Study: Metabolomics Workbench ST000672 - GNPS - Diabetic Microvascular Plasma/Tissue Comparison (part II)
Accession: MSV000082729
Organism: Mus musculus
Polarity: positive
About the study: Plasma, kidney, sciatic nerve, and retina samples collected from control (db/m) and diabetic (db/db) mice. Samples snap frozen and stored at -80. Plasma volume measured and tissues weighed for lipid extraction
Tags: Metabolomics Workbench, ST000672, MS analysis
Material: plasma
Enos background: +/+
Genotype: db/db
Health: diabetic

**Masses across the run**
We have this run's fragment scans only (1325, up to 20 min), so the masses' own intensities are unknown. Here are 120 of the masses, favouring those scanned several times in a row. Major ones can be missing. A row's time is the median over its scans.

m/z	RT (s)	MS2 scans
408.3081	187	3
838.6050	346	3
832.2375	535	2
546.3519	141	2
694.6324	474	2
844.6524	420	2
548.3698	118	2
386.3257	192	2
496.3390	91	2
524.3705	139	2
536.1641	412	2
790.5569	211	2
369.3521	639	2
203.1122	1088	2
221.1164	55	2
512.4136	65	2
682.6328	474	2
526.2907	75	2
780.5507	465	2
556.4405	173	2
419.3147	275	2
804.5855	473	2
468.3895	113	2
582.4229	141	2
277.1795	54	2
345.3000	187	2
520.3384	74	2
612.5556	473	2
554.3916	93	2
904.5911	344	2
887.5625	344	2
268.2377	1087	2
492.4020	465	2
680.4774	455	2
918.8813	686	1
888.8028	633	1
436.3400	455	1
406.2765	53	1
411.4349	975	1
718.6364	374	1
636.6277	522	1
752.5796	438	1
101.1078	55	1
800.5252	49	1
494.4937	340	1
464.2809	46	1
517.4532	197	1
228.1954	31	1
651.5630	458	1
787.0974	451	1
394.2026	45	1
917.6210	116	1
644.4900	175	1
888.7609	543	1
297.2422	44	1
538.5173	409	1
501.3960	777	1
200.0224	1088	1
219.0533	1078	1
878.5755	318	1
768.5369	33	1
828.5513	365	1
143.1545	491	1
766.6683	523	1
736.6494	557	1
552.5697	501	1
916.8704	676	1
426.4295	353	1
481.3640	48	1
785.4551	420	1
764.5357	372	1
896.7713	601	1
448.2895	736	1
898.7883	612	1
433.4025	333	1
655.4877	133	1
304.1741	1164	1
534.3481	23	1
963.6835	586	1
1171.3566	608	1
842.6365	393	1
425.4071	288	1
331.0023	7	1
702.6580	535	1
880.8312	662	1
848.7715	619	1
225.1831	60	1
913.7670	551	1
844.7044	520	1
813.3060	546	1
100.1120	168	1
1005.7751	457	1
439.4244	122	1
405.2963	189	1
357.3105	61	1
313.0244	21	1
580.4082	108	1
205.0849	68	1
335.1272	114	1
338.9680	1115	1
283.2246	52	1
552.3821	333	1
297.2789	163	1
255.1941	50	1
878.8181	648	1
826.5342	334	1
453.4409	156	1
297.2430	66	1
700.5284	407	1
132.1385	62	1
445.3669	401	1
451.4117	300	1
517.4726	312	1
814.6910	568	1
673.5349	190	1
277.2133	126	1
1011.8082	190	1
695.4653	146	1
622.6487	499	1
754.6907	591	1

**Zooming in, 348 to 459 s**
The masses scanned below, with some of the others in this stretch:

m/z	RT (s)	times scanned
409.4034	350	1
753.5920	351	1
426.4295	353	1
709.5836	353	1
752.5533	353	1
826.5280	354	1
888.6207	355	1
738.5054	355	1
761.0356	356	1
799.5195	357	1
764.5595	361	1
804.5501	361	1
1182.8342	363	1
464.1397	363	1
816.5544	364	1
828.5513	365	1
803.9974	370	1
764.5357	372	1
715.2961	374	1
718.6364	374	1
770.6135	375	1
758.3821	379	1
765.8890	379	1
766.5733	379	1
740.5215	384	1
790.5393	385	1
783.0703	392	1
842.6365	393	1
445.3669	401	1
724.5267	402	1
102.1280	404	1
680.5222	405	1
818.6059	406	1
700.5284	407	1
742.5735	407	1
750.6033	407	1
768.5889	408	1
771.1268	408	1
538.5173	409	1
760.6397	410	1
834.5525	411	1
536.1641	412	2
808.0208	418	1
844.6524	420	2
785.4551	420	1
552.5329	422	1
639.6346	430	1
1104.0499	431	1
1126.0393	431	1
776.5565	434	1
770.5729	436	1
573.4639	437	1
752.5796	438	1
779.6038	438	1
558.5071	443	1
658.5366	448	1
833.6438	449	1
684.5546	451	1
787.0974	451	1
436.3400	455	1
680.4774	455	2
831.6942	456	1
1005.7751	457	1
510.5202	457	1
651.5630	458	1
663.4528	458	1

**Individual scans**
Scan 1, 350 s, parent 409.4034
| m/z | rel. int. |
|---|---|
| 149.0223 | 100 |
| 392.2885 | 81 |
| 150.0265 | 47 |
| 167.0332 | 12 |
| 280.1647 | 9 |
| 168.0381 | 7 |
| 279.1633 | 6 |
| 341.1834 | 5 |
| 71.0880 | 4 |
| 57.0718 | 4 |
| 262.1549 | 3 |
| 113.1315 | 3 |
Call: Best ion formula, uncertain: C27H53O2+. This ion alone may not settle the call. Much of the strong signal is not assigned to this ion.

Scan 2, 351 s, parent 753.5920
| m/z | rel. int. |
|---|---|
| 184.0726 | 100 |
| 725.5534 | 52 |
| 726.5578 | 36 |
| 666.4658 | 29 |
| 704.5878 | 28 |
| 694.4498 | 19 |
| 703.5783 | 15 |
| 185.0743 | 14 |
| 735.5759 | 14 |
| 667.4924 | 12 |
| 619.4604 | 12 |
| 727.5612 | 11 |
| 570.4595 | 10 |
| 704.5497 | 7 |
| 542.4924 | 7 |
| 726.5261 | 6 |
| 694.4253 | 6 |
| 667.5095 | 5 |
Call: Best ion formula, uncertain: C43H82N2O6P+. This scan alone may not settle the call.

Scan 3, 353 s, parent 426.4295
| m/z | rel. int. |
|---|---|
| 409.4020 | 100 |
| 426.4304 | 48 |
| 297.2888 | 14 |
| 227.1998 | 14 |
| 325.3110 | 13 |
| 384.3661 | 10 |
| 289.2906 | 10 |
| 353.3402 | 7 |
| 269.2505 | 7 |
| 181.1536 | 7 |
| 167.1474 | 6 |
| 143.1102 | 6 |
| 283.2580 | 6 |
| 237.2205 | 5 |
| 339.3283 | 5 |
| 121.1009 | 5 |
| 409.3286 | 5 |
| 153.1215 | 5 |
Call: Best ion formula, uncertain: C27H56NO2+.
Fragment ions: 121.1009 C9H13+; 227.1998 C14H27O2+; 269.2505 C17H33O2+; 325.3110 C21H41O2+; 339.3283 C22H43O2+ (C5H13N lost); 353.3402 C23H45O2+ (C4H11N lost); 409.4020 C27H53O2+ (NH3 lost); 426.4304 precursor
Possible structures for C27H52O2 [M+NH4]+ (probability): 2,4,6-trimethyltetracos-2-enoic acid, CCCCCCCCCCCCCCCCCCC(C)CC(C)C=C(C)C(=O)O (0.34); tetracosyl prop-2-enoate, C=CC(=O)OCCCCCCCCCCCCCCCCCCCCCCCC (0.08); 2-decyltetradecyl prop-2-enoate, C=CC(=O)OCC(CCCCCCCCCC)CCCCCCCCCCCC (0.05); not listed (0.53)

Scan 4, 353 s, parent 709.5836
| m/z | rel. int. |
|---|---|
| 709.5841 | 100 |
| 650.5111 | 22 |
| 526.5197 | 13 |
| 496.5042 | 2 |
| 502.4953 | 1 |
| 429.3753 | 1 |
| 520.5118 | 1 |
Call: Precursor loses C3H9N to 650.5111. Ranked ion formulas (unconfirmed): C38H82N2O7P+ 0.09. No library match.

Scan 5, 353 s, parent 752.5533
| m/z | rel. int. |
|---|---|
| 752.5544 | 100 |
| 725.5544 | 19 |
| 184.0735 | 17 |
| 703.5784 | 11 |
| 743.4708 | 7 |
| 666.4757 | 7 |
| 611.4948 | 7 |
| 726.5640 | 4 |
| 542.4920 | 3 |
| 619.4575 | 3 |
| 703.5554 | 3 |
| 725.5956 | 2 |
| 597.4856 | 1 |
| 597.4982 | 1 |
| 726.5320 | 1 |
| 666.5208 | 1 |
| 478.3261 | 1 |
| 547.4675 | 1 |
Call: Ranked ion formulas (unconfirmed): C43H79NO7P+ 0.09. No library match.

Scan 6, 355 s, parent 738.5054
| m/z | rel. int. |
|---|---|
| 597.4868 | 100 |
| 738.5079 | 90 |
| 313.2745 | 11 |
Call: Composition C41H73NO8P+; not identified further.

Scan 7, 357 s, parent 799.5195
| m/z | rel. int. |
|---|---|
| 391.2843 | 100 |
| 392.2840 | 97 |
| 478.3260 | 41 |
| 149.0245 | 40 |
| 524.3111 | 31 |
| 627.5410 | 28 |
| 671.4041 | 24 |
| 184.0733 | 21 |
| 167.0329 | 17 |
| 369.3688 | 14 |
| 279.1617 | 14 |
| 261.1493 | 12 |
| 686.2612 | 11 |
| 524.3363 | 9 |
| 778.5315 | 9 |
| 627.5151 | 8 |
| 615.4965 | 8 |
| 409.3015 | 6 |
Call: Tentatively the lipid PS 36:5 (C42H72NO10P, [M+NH4]+). This scan alone may not settle the call.
Fragment ions: 149.0245 C8H5O3+; 167.0329 C8H7O4+; 184.0733 C5H15NO4P+; 261.1493 C16H21O3+; 524.3363 C25H51NO8P+

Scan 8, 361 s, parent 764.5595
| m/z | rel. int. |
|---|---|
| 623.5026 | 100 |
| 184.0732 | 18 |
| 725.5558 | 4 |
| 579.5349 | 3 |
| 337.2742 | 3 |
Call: Tentatively the lipid HexCer 36:2;O3 (C42H79NO9, [M+Na]+). This ion alone may not settle the call.

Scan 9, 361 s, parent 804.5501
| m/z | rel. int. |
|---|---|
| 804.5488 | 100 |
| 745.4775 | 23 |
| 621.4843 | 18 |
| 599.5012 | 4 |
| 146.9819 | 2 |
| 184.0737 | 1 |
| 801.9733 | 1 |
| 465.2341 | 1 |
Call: Ion C44H80NNaO8P+, likely [M+Na]+ of C44H80NO8P; structure open.
Fragment ions: 146.9819 C2H5NaO4P+; 745.4775 C41H71NaO8P+ (C3H9N lost); 804.5488 precursor

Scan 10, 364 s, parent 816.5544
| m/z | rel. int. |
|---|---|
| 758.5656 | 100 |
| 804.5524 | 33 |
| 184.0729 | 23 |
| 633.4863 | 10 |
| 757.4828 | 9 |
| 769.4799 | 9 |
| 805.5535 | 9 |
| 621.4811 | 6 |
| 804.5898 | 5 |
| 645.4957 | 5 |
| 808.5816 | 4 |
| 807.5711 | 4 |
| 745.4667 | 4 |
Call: Best ion formula, uncertain: C45H80NNaO8P+.

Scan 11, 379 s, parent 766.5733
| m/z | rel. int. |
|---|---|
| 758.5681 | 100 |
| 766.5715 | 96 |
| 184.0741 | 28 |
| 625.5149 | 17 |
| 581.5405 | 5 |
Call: Composition C44H81NO7P+; not identified further.

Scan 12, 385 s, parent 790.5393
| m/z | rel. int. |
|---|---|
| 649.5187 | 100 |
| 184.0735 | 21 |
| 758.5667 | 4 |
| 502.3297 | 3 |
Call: Best ion formula, uncertain: C45H77NO8P+.

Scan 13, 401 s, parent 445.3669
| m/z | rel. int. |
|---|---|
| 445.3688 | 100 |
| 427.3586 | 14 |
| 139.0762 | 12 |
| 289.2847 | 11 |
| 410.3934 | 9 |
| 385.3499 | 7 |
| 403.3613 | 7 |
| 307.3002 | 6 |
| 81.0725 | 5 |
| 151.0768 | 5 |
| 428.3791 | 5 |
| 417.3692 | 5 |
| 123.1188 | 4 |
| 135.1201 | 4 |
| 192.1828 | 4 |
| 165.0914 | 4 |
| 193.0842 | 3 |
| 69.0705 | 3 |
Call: Best ion formula, uncertain: C29H49O3+.

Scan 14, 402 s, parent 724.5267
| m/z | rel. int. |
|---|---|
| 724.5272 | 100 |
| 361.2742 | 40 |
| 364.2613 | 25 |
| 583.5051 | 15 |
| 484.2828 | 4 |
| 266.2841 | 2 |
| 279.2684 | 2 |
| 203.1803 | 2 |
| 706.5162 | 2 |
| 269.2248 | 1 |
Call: Tentatively the lipid PE O-36:5 (C41H74NO7P, [M+H]+).
Fragment ions: 203.1803 C15H23+; 266.2841 C18H36N+; 279.2684 C19H35O+; 361.2742 C23H37O3+; 484.2828 C25H43NO6P+; 706.5162 C41H73NO6P+ (H2O lost); 724.5272 precursor

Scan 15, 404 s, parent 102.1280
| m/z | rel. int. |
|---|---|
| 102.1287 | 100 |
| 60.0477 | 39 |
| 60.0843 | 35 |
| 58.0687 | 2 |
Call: Best ion formula, uncertain: C6H16N+.

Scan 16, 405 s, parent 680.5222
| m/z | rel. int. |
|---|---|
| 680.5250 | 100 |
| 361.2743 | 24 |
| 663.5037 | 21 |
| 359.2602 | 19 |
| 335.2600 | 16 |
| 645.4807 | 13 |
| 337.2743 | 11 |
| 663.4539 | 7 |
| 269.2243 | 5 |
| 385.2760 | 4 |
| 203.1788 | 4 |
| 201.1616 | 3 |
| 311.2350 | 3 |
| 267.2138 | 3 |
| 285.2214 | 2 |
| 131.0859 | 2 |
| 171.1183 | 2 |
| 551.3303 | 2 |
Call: Ion C43H70NO5+, likely [M+NH4]+ of C43H66O5; structure open.
Fragment ions: 131.0859 C10H11+; 171.1183 C13H15+; 203.1788 C15H23+; 285.2214 C20H29O+; 311.2350 C22H31O+; 335.2600 C21H35O3+; 337.2743 C21H37O3+; 359.2602 C23H35O3+; 361.2743 C23H37O3+; 385.2760 C25H37O3+; 663.5037 C43H67O5+ (NH3 lost); 680.5250 precursor

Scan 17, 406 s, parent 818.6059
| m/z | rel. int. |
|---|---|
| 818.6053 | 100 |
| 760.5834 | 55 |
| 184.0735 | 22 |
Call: Probably PC O-40:7, C48H84NO7P, as [M+H]+.
Fragment ions: 184.0735 C5H15NO4P+; 818.6053 precursor

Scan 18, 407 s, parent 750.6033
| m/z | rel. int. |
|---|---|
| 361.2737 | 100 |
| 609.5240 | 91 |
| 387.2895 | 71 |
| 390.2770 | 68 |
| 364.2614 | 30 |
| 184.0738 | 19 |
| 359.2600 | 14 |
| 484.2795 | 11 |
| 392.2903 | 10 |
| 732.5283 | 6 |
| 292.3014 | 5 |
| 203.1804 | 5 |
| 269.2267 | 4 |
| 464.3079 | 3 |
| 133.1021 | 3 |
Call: Tentatively the lipid PE O-36:0;O (C41H84NO8P, [M+H]+).
Fragment ions: 184.0738 C5H15NO4P+; 203.1804 C15H23+; 269.2267 C20H29+; 292.3014 C20H38N+; 359.2600 C23H35O3+; 361.2737 C23H37O3+; 387.2895 C25H39O3+; 392.2903 C20H43NO4P+; 609.5240 C34H74O6P+

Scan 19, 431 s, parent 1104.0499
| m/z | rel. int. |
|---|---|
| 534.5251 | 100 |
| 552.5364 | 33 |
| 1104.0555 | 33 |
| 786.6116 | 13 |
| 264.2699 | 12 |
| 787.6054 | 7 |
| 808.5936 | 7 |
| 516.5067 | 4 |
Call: Best ion formula, uncertain: C70H139N2O6+. Much of the strong signal is not assigned to this ion.

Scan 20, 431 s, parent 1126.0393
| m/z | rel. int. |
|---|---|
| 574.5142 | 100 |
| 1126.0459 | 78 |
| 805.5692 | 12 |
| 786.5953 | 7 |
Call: Best ion formula, uncertain: C70H138N2NaO6+. This ion alone may not settle the call. Much of the strong signal is not assigned to this ion.

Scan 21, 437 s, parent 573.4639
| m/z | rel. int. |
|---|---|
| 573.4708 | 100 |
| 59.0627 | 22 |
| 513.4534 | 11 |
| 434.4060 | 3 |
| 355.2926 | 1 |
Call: Best ion formula, uncertain: C35H66KO3+. This ion alone may not settle the call.

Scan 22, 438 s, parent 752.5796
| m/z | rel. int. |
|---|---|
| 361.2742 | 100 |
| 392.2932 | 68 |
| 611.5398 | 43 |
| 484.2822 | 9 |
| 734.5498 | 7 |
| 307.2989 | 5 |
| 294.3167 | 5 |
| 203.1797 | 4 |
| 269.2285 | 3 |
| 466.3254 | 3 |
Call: Ranked ion formulas (unconfirmed): C47H78NO6+ 0.30. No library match.

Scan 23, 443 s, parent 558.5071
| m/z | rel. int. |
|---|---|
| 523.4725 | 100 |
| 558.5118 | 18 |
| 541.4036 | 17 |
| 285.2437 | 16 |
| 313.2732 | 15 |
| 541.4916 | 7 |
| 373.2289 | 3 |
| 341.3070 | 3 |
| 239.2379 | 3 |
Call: Best ion formula, uncertain: C33H68NO5+.
Fragment ions: 285.2437 C17H33O3+; 313.2732 C19H37O3+; 523.4725 C33H63O4+ (H2O + NH3 lost); 558.5118 precursor

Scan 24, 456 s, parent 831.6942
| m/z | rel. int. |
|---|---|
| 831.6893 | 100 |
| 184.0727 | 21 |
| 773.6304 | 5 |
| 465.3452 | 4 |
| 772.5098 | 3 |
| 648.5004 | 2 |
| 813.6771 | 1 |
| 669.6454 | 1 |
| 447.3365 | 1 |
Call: Tentatively the lipid SM 42:1;O3 (C47H95N2O7P, [M+H]+).
Fragment ions: 184.0727 C5H15NO4P+; 465.3452 C23H50N2O5P+; 648.5004 C35H71NO7P+; 831.6893 precursor

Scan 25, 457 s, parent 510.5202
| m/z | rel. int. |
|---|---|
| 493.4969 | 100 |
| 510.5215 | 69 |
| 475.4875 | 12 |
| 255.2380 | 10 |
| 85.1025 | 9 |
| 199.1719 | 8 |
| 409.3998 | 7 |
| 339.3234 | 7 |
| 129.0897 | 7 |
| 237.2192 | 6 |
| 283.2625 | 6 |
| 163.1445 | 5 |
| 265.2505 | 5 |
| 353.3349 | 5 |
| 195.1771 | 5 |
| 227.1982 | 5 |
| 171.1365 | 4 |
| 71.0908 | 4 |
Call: Best ion formula, uncertain: C33H68NO2+. This scan alone may not settle the call.
Fragment ions: 85.1025 C6H13+; 283.2625 C18H35O2+; 475.4875 C33H63O+ (H2O + NH3 lost); 493.4969 C33H65O2+ (NH3 lost); 510.5215 precursor

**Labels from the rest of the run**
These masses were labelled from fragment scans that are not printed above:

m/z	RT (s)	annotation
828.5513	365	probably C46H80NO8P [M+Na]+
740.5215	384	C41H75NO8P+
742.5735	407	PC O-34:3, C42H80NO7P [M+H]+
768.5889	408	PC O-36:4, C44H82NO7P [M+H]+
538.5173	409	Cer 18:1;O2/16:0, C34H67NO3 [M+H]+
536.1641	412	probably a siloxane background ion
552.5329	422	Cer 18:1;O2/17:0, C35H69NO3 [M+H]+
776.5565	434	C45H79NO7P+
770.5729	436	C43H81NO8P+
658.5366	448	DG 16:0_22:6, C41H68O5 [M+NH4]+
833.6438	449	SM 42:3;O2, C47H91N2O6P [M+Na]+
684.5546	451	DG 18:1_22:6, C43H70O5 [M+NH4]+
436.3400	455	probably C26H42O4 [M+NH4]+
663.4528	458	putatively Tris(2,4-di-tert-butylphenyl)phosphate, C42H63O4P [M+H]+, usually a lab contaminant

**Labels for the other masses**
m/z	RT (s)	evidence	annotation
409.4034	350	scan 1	tentatively C27H53O2+ (the spectrum may be mixed)
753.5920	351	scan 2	tentatively C43H82N2O6P+
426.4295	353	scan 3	tentatively C27H56NO2+
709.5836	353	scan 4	unknown
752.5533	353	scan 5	unknown
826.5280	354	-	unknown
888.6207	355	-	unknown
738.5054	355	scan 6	probably C41H73NO8P+
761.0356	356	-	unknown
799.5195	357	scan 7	tentatively PS 36:5, C42H72NO10P [M+NH4]+
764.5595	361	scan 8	tentatively HexCer 36:2;O3, C42H79NO9 [M+Na]+
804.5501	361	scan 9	probably C44H80NO8P [M+Na]+
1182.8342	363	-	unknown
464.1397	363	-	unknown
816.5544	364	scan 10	tentatively C45H80NNaO8P+
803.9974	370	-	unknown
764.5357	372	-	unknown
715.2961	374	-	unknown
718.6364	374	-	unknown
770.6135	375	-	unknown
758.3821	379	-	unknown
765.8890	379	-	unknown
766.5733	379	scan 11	probably C44H81NO7P+
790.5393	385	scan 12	tentatively C45H77NO8P+
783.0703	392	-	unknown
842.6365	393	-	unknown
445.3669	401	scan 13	tentatively C29H49O3+
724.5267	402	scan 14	tentatively PE O-36:5, C41H74NO7P [M+H]+
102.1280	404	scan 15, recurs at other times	tentatively C6H16N+ (perhaps background, or a peak's tail)
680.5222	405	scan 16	probably C43H66O5 [M+NH4]+
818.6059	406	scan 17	likely PC O-40:7, C48H84NO7P [M+H]+
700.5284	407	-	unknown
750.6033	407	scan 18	tentatively PE O-36:0;O, C41H84NO8P [M+H]+
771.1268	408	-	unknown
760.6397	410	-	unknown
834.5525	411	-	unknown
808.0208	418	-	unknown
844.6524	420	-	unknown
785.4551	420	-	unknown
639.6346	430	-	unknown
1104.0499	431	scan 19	tentatively C70H139N2O6+ (the spectrum may be mixed)
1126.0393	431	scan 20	tentatively C70H138N2NaO6+ (the spectrum may be mixed)
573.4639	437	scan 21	tentatively C35H66KO3+
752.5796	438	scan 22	unknown
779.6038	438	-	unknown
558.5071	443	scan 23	tentatively C33H68NO5+
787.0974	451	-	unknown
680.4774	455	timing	probably [M+NH4]+ of the molecule that gives 663.4528 (putatively Tris(2,4-di-tert-butylphenyl)phosphate), usually a lab contaminant
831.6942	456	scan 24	tentatively SM 42:1;O3, C47H95N2O7P [M+H]+
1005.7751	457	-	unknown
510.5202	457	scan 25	tentatively C33H68NO2+
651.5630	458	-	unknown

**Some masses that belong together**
- At 458 s, 2 masses probably come from one molecule, putatively Tris(2,4-di-tert-butylphenyl)phosphate (C42H63O4P), usually a lab contaminant: 663.4528 [M+H]+ and 680.4774 [M+NH4]+.